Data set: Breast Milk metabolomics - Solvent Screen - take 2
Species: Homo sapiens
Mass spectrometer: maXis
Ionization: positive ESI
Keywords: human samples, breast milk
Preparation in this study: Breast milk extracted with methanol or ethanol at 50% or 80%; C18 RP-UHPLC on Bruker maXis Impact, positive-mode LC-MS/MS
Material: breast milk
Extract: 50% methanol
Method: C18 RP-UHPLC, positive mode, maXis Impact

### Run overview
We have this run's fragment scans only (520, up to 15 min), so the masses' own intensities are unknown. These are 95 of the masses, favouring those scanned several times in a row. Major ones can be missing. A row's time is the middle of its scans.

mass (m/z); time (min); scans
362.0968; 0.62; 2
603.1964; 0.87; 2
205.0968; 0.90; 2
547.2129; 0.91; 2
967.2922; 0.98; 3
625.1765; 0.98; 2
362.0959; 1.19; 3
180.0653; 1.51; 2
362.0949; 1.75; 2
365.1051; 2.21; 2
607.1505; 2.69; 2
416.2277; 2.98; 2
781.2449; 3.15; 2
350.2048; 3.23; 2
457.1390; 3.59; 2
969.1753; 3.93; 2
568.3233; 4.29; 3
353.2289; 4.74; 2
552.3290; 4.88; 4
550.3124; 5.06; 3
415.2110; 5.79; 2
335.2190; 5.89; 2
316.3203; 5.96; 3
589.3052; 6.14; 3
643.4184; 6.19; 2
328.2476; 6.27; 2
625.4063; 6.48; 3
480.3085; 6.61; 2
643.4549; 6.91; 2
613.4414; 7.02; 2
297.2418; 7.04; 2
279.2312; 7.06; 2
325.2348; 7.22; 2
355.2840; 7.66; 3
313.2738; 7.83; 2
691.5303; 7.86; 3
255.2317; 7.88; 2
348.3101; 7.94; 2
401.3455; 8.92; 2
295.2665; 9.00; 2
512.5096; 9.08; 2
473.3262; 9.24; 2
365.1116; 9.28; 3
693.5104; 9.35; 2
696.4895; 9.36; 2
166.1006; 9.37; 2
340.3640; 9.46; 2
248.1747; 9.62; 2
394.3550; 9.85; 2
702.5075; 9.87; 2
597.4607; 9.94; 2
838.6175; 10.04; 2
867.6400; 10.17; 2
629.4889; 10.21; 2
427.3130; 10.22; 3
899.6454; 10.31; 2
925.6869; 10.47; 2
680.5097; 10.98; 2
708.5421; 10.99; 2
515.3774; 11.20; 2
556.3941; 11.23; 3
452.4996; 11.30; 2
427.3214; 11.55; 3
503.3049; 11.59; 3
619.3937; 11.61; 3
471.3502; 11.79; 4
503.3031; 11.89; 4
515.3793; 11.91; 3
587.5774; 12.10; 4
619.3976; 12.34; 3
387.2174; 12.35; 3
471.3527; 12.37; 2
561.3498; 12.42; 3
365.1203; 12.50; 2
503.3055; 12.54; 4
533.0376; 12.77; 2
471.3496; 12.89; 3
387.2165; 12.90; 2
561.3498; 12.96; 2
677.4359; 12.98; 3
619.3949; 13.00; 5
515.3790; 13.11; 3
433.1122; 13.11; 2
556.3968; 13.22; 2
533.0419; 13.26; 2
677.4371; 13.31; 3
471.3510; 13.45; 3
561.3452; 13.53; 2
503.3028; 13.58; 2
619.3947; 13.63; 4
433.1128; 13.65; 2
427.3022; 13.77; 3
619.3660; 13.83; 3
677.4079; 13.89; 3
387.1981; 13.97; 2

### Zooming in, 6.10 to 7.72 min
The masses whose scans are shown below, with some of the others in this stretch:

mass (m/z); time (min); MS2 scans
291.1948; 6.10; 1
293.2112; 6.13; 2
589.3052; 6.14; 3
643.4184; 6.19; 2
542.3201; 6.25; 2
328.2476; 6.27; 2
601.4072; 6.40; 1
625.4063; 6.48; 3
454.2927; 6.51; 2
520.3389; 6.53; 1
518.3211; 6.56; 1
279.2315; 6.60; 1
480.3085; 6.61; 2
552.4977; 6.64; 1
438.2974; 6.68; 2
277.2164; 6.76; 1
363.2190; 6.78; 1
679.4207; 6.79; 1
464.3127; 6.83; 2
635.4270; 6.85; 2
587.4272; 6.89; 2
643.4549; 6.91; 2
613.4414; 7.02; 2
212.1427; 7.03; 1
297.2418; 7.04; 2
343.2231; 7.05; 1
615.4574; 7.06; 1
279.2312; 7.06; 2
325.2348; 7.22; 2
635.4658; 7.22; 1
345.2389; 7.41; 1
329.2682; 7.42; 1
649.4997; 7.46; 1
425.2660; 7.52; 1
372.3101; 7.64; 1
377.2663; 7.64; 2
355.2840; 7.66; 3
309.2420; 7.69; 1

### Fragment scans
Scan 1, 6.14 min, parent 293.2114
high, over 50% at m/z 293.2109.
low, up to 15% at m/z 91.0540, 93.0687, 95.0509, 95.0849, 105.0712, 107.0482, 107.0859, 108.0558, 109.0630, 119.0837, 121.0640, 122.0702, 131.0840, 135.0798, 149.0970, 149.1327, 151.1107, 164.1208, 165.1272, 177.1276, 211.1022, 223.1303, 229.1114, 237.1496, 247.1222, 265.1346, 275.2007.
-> Ion formula C18H29O3+; adduct and structure open. Confidence 1.00.
Assigned peaks:
- m/z 91.0540 C7H7+
- m/z 93.0687 C7H9+
- m/z 95.0849 C7H11+
- m/z 105.0712 C8H9+
- m/z 107.0482 C7H7O+
- m/z 107.0859 C8H11+
- m/z 109.0630 C7H9O+
- m/z 119.0837 C9H11+
- m/z 121.0640 C8H9O+
- m/z 131.0840 C10H11+
- m/z 135.0798 C9H11O+
- m/z 149.0970 C10H13O+
- m/z 149.1327 C11H17+
- m/z 151.1107 C10H15O+
- m/z 165.1272 C11H17O+
- m/z 177.1276 C12H17O+
- m/z 223.1303 C13H19O3+
- m/z 237.1496 C14H21O3+
- m/z 275.2007 C18H27O2+
- m/z 293.2109 precursor

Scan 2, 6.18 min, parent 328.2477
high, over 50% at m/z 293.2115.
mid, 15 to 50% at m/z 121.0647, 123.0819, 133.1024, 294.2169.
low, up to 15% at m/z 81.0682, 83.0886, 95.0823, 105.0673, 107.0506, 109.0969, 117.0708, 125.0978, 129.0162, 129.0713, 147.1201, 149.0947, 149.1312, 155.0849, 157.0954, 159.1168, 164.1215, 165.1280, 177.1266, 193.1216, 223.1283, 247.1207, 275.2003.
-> Tentative composition C18H34NO4+. Confidence 0.75.
Assigned peaks:
- m/z 81.0682 C6H9+
- m/z 107.0506 C7H7O+
- m/z 117.0708 C9H9+
- m/z 121.0647 C8H9O+
- m/z 123.0819 C8H11O+
- m/z 129.0713 C10H9+
- m/z 133.1024 C10H13+
- m/z 149.0947 C10H13O+
- m/z 149.1312 C11H17+
- m/z 155.0849 C12H11+
- m/z 159.1168 C12H15+
- m/z 165.1280 C11H17O+
- m/z 177.1266 C12H17O+
- m/z 275.2003 C18H27O2+
- m/z 293.2115 C18H29O3+

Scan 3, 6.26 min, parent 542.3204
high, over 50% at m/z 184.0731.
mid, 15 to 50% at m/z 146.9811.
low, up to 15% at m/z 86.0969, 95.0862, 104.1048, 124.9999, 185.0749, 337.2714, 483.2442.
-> Tentative composition C26H50NNaO7P+. Confidence 0.87. Class: Glycerophospholipids.
Assigned peaks:
- m/z 86.0969 C5H12N+
- m/z 146.9811 C2H5NaO4P+
- m/z 483.2442 C23H41NaO7P+

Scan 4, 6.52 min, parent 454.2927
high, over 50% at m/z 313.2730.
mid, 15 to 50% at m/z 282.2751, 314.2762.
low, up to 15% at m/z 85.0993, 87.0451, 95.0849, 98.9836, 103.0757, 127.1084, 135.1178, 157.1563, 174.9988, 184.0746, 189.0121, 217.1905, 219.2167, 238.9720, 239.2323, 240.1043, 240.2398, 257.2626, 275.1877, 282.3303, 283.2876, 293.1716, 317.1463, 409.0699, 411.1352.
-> Tentative composition C21H45NO7P+. Confidence 0.76. Class: Glycerophospholipids.
Assigned peaks:
- m/z 85.0993 C6H13+
- m/z 87.0451 C4H7O2+
- m/z 95.0849 C7H11+
- m/z 98.9836 H4O4P+
- m/z 103.0757 C5H11O2+
- m/z 135.1178 C10H15+
- m/z 174.9988 C2H8O7P+
- m/z 313.2730 C19H37O3+

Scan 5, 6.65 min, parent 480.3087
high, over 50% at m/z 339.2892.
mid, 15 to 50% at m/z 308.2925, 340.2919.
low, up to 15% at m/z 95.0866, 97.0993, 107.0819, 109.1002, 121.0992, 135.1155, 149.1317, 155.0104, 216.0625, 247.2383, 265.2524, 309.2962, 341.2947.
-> lysophosphatidylethanolamine; LPE 18:1; C23H46NO7P; [M+H]+.
Assigned peaks:
- m/z 95.0866 C7H11+
- m/z 135.1155 C10H15+
- m/z 149.1317 C11H17+
- m/z 155.0104 C3H8O5P+
- m/z 265.2524 C18H33O+
- m/z 308.2925 C20H38NO+
- m/z 339.2892 C21H39O3+

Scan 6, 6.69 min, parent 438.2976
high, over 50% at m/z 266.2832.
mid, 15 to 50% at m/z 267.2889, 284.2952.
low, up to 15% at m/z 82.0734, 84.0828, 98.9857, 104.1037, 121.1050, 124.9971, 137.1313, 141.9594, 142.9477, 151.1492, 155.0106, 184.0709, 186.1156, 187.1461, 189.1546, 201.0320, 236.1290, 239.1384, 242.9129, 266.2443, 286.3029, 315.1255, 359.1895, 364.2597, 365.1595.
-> Tentatively the lipid LPE O-16:1 (C21H44NO6P, [M+H]+). Confidence 0.59.
Assigned peaks:
- m/z 98.9857 H4O4P+
- m/z 137.1313 C10H17+
- m/z 151.1492 C11H19+
- m/z 155.0106 C3H8O5P+
- m/z 187.1461 C14H19+
- m/z 236.1290 C13H18NO3+
- m/z 239.1384 C10H24O4P+
- m/z 266.2832 C18H36N+
- m/z 284.2952 C18H38NO+
- m/z 364.2597 C18H39NO4P+

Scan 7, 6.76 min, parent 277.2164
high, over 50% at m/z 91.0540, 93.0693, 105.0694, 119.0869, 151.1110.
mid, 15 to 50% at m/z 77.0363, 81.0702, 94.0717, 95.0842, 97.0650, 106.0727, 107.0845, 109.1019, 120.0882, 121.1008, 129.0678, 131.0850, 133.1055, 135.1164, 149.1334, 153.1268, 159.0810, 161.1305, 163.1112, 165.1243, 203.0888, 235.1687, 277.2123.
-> Ion formula C18H29O2+; adduct and structure open. Confidence 1.00. Class: Fatty Acyls.
Assigned peaks:
- m/z 81.0702 C6H9+
- m/z 91.0540 C7H7+
- m/z 93.0693 C7H9+
- m/z 95.0842 C7H11+
- m/z 97.0650 C6H9O+
- m/z 105.0694 C8H9+
- m/z 107.0845 C8H11+
- m/z 109.1019 C8H13+
- m/z 119.0869 C9H11+
- m/z 121.1008 C9H13+
- m/z 131.0850 C10H11+
- m/z 135.1164 C10H15+
- m/z 149.1334 C11H17+
- m/z 151.1110 C10H15O+
- m/z 153.1268 C10H17O+
- m/z 161.1305 C12H17+
- m/z 163.1112 C11H15O+
- m/z 235.1687 C15H23O2+

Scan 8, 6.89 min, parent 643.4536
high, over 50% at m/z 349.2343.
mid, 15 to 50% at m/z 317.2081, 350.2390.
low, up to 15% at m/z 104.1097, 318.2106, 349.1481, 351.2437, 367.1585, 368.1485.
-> No formula scored well. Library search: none.

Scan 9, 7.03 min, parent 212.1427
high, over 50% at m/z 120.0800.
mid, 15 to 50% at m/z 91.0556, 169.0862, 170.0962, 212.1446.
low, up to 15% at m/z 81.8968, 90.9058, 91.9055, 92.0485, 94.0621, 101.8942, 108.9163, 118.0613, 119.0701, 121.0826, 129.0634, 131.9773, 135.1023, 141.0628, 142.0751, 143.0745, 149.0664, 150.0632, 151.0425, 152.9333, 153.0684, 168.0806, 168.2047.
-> C15H18N+; most likely C15H17N as [M+H]+. No structure assigned. Confidence 0.79.
Assigned peaks:
- m/z 91.0556 C7H7+
- m/z 92.0485 C6H6N+
- m/z 120.0800 C8H10N+
- m/z 153.0684 C12H9+
- m/z 168.0806 C12H10N+
- m/z 170.0962 C12H12N+
- m/z 212.1446 precursor
Candidates for C15H17N [M+H]+, with the chance of each:
- N-phenyl-4-propan-2-ylaniline, CC(C)c1ccc(Nc2ccccc2)cc1: 0.15
- not listed: 0.85

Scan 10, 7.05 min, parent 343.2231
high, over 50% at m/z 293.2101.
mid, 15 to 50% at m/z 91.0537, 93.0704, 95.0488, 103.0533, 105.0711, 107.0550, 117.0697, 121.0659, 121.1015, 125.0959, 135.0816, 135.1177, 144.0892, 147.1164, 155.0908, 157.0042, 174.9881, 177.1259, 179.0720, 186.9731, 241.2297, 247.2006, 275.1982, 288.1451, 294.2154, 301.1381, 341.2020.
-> Fragments with one fitting formula: 135.1177 C10H15+, 121.1015 C9H13+, 93.0704 C7H9+. No formula scored well. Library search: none.

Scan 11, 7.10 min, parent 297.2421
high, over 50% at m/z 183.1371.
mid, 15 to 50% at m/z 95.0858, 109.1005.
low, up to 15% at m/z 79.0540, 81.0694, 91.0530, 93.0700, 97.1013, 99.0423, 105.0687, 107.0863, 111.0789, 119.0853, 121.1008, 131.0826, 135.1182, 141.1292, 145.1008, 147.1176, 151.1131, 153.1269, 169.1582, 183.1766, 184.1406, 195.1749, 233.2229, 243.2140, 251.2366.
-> Ion formula C18H33O3+; adduct and structure open. Confidence 0.99.
Assigned peaks:
- m/z 79.0540 C6H7+
- m/z 81.0694 C6H9+
- m/z 91.0530 C7H7+
- m/z 93.0700 C7H9+
- m/z 95.0858 C7H11+
- m/z 97.1013 C7H13+
- m/z 99.0423 C5H7O2+
- m/z 105.0687 C8H9+
- m/z 107.0863 C8H11+
- m/z 109.1005 C8H13+
- m/z 111.0789 C7H11O+
- m/z 121.1008 C9H13+
- m/z 135.1182 C10H15+
- m/z 147.1176 C11H15+
- m/z 151.1131 C10H15O+
- m/z 153.1269 C10H17O+
- m/z 169.1582 C11H21O+
- m/z 183.1371 C11H19O2+
- m/z 251.2366 C17H31O+

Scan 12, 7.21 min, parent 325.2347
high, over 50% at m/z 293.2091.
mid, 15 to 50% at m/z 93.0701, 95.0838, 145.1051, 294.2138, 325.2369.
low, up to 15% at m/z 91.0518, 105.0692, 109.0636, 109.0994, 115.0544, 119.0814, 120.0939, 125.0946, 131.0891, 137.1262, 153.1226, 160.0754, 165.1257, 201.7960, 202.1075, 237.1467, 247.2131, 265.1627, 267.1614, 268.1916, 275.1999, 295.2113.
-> Tentative composition C17H34NaO4+. This ion alone may not settle the call. Confidence 0.75.
Assigned peaks:
- m/z 93.0701 C7H9+
- m/z 237.1467 C12H22NaO3+
- m/z 293.2091 C16H30NaO3+
- m/z 325.2369 precursor

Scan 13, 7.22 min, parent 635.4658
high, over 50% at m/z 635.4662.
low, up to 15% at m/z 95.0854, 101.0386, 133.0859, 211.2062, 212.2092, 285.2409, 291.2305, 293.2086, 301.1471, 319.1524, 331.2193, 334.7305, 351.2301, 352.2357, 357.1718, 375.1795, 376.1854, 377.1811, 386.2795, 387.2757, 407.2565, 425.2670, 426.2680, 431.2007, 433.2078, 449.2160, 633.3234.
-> Tentatively CCCCCCCCCCCCCCCC(=O)OC(COC(=O)CCCCCCCCCCCCC)COP(=O)(O)OC or a related isomer (C34H67O8P, [M+H]+).

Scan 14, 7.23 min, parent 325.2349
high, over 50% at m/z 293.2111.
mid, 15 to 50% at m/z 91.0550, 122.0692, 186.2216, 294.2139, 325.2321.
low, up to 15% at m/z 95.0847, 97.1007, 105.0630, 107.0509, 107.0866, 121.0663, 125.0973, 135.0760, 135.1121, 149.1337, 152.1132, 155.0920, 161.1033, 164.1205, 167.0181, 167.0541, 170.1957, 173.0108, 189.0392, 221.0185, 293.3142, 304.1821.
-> Tentative composition C17H34NaO4+. This ion alone may not settle the call. Confidence 0.80.
Assigned peaks:
- m/z 91.0550 C7H7+
- m/z 97.1007 C7H13+
- m/z 107.0509 C7H7O+
- m/z 107.0866 C8H11+
- m/z 121.0663 C8H9O+
- m/z 125.0973 C8H13O+
- m/z 149.1337 C11H17+
- m/z 293.2111 C16H30NaO3+
- m/z 325.2321 precursor

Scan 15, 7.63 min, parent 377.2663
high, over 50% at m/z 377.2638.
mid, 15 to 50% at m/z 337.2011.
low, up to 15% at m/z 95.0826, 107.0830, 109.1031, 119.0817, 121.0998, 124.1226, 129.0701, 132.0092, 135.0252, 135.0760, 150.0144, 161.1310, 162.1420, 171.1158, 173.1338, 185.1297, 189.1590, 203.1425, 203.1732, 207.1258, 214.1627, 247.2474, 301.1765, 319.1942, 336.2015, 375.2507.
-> Ion formula C21H38NaO4+; adduct and structure open. This ion alone may not settle the call.

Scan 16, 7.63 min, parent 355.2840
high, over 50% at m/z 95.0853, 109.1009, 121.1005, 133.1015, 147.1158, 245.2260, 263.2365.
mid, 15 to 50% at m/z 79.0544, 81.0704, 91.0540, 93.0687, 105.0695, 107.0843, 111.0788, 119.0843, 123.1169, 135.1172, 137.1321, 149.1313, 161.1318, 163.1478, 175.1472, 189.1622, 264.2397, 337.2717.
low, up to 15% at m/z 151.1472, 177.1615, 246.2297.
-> C21H39O4+; most likely C21H38O4 as [M+H]+. No structure assigned. Confidence 0.93.
Assigned peaks:
- m/z 79.0544 C6H7+
- m/z 81.0704 C6H9+
- m/z 91.0540 C7H7+
- m/z 93.0687 C7H9+
- m/z 95.0853 C7H11+
- m/z 105.0695 C8H9+
- m/z 107.0843 C8H11+
- m/z 109.1009 C8H13+
- m/z 111.0788 C7H11O+
- m/z 119.0843 C9H11+
- m/z 121.1005 C9H13+
- m/z 123.1169 C9H15+
- m/z 133.1015 C10H13+
- m/z 135.1172 C10H15+
- m/z 137.1321 C10H17+
- m/z 147.1158 C11H15+
- m/z 149.1313 C11H17+
- m/z 151.1472 C11H19+
- m/z 161.1318 C12H17+
- m/z 163.1478 C12H19+
- m/z 175.1472 C13H19+
- m/z 189.1622 C14H21+
- m/z 245.2260 C18H29+
- m/z 263.2365 C18H31O+
- m/z 337.2717 C21H37O3+

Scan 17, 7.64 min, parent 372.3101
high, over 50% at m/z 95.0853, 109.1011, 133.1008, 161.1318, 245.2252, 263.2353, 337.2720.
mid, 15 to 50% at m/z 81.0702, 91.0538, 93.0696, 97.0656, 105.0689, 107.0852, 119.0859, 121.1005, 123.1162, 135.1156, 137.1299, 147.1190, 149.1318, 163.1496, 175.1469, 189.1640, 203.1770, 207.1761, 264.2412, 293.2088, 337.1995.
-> Comes out with scan 16, and together they fit one molecule, C21H38O4, as [M+H]+ there and [M+NH4]+ here. Level 3: C21H38O4 | [M+NH4]+ | MG 18:2 or isomer. (monoacylglycerol).
Assigned peaks:
- m/z 81.0702 C6H9+
- m/z 91.0538 C7H7+
- m/z 93.0696 C7H9+
- m/z 95.0853 C7H11+
- m/z 97.0656 C6H9O+
- m/z 105.0689 C8H9+
- m/z 107.0852 C8H11+
- m/z 109.1011 C8H13+
- m/z 119.0859 C9H11+
- m/z 121.1005 C9H13+
- m/z 123.1162 C9H15+
- m/z 133.1008 C10H13+
- m/z 135.1156 C10H15+
- m/z 149.1318 C11H17+
- m/z 161.1318 C12H17+
- m/z 163.1496 C12H19+
- m/z 175.1469 C13H19+
- m/z 189.1640 C14H21+
- m/z 203.1770 C15H23+
- m/z 245.2252 C18H29+
- m/z 263.2353 C18H31O+
- m/z 337.2720 C21H37O3+

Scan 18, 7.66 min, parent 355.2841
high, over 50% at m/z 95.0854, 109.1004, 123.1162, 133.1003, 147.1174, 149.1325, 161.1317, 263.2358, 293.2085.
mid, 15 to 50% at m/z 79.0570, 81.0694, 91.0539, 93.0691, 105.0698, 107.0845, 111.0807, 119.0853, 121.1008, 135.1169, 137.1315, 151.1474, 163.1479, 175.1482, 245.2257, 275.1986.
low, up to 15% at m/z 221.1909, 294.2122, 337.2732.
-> Appears at about the same time as scan 17, and the two masses fit one molecule, C21H38O4, as [M+NH4]+ there and [M+H]+ here. That would make the ion C21H39O4+.
Assigned peaks:
- m/z 81.0694 C6H9+
- m/z 91.0539 C7H7+
- m/z 93.0691 C7H9+
- m/z 95.0854 C7H11+
- m/z 105.0698 C8H9+
- m/z 107.0845 C8H11+
- m/z 109.1004 C8H13+
- m/z 111.0807 C7H11O+
- m/z 119.0853 C9H11+
- m/z 121.1008 C9H13+
- m/z 123.1162 C9H15+
- m/z 133.1003 C10H13+
- m/z 135.1169 C10H15+
- m/z 137.1315 C10H17+
- m/z 147.1174 C11H15+
- m/z 149.1325 C11H17+
- m/z 151.1474 C11H19+
- m/z 161.1317 C12H17+
- m/z 163.1479 C12H19+
- m/z 175.1482 C13H19+
- m/z 221.1909 C15H25O+
- m/z 245.2257 C18H29+
- m/z 263.2358 C18H31O+
- m/z 275.1986 C18H27O2+
- m/z 293.2085 C18H29O3+
- m/z 337.2732 C21H37O3+

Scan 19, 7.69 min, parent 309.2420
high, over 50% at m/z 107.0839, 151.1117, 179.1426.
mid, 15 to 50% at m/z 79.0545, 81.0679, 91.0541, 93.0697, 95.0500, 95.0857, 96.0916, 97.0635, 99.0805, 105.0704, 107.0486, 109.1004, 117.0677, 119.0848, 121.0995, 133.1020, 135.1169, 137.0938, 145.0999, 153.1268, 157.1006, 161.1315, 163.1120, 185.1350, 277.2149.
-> Tentatively the lipid FA 18:3;O methyl ester (C19H32O3, [M+H]+). Confidence 0.69.
Assigned peaks:
- m/z 79.0545 C6H7+
- m/z 91.0541 C7H7+
- m/z 93.0697 C7H9+
- m/z 95.0500 C6H7O+
- m/z 95.0857 C7H11+
- m/z 97.0635 C6H9O+
- m/z 99.0805 C6H11O+
- m/z 105.0704 C8H9+
- m/z 107.0486 C7H7O+
- m/z 107.0839 C8H11+
- m/z 109.1004 C8H13+
- m/z 119.0848 C9H11+
- m/z 121.0995 C9H13+
- m/z 133.1020 C10H13+
- m/z 135.1169 C10H15+
- m/z 145.0999 C11H13+
- m/z 151.1117 C10H15O+
- m/z 153.1268 C10H17O+
- m/z 157.1006 C12H13+
- m/z 161.1315 C12H17+
- m/z 163.1120 C11H15O+
- m/z 179.1426 C12H19O+
- m/z 277.2149 C18H29O2+

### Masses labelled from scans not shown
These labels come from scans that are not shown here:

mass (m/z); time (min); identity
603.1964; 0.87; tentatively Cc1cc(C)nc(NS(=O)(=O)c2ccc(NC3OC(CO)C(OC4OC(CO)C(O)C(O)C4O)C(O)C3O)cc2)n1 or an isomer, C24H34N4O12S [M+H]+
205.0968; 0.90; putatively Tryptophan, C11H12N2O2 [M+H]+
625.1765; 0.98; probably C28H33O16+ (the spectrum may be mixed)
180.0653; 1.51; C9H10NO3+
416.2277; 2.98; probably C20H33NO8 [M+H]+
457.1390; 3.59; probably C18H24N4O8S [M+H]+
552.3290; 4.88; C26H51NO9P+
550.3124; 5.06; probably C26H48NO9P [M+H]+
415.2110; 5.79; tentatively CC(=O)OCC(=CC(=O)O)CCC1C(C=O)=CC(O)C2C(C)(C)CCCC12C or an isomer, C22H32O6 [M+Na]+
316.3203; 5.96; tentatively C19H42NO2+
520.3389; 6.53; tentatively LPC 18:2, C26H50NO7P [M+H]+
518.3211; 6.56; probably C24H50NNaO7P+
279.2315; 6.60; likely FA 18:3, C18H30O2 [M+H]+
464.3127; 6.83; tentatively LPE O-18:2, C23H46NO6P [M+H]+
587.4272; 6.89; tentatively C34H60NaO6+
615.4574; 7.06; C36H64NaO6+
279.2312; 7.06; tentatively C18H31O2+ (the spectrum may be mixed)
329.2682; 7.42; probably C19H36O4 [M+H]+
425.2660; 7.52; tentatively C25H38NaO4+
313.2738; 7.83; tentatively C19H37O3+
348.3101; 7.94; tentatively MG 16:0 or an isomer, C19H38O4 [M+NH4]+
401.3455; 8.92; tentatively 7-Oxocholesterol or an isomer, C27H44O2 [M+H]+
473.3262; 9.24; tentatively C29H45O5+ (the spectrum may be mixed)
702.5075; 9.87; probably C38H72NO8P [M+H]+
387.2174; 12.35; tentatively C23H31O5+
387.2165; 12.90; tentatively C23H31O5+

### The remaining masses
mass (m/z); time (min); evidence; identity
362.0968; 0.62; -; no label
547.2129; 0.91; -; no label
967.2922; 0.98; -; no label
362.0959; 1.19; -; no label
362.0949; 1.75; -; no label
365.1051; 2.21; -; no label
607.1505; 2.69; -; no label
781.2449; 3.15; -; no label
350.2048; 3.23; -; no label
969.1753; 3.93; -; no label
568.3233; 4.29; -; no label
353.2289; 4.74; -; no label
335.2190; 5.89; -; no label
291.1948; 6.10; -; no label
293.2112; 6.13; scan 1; C18H29O3+
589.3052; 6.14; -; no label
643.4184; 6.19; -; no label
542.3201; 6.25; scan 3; tentatively C26H50NNaO7P+
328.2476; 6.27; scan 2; tentatively C18H34NO4+
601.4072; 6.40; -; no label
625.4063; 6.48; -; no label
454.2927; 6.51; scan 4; tentatively C21H45NO7P+
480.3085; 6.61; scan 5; LPE 18:1, C23H46NO7P [M+H]+
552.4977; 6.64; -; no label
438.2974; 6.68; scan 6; tentatively LPE O-16:1, C21H44NO6P [M+H]+
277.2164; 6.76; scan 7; C18H29O2+
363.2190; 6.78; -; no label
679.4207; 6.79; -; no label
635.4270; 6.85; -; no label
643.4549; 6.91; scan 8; no label
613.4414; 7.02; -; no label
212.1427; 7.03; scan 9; probably C15H17N [M+H]+
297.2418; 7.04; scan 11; C18H33O3+
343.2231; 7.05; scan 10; no label
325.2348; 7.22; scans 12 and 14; tentatively C17H34NaO4+
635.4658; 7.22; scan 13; tentatively CCCCCCCCCCCCCCCC(=O)OC(COC(=O)CCCCCCCCCCCCC)COP(=O)(O)OC or an isomer, C34H67O8P [M+H]+
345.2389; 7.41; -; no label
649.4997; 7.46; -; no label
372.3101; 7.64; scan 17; tentatively MG 18:2 or an isomer, C21H38O4 [M+NH4]+
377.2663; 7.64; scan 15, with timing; probably [M+Na]+ of the molecule that gives 372.3101 (tentatively MG 18:2 or an isomer)
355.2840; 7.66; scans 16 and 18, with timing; probably [M+H]+ of the molecule that gives 372.3101 (tentatively MG 18:2 or an isomer)
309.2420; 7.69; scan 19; tentatively FA 18:3;O methyl ester, C19H32O3 [M+H]+
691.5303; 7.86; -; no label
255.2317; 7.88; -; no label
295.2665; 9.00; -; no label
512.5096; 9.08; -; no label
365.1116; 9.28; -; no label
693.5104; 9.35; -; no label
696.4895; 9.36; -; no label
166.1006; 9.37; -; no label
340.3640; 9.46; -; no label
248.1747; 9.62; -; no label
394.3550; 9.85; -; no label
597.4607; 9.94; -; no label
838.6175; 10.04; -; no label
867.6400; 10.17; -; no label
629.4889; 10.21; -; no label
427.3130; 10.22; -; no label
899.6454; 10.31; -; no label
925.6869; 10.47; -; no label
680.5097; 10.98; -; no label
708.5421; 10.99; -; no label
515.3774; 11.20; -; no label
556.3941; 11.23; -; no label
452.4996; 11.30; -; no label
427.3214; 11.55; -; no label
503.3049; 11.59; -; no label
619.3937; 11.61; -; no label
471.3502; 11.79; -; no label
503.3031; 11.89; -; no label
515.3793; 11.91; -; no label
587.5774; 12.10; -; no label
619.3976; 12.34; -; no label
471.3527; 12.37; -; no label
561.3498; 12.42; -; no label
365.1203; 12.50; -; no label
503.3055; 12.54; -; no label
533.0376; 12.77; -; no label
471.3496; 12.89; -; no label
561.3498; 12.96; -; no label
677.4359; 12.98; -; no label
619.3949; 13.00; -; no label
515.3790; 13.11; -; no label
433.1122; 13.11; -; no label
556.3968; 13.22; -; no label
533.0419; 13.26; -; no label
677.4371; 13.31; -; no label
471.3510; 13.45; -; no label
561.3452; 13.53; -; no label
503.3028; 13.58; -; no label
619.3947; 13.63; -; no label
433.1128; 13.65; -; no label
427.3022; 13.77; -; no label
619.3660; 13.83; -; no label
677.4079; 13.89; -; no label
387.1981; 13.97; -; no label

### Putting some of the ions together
- At 7.64 min, 3 masses probably come from one molecule, tentatively MG 18:2 or an isomer (C21H38O4): 372.3101 [M+NH4]+, 355.2840 [M+H]+ and 377.2663 [M+Na]+.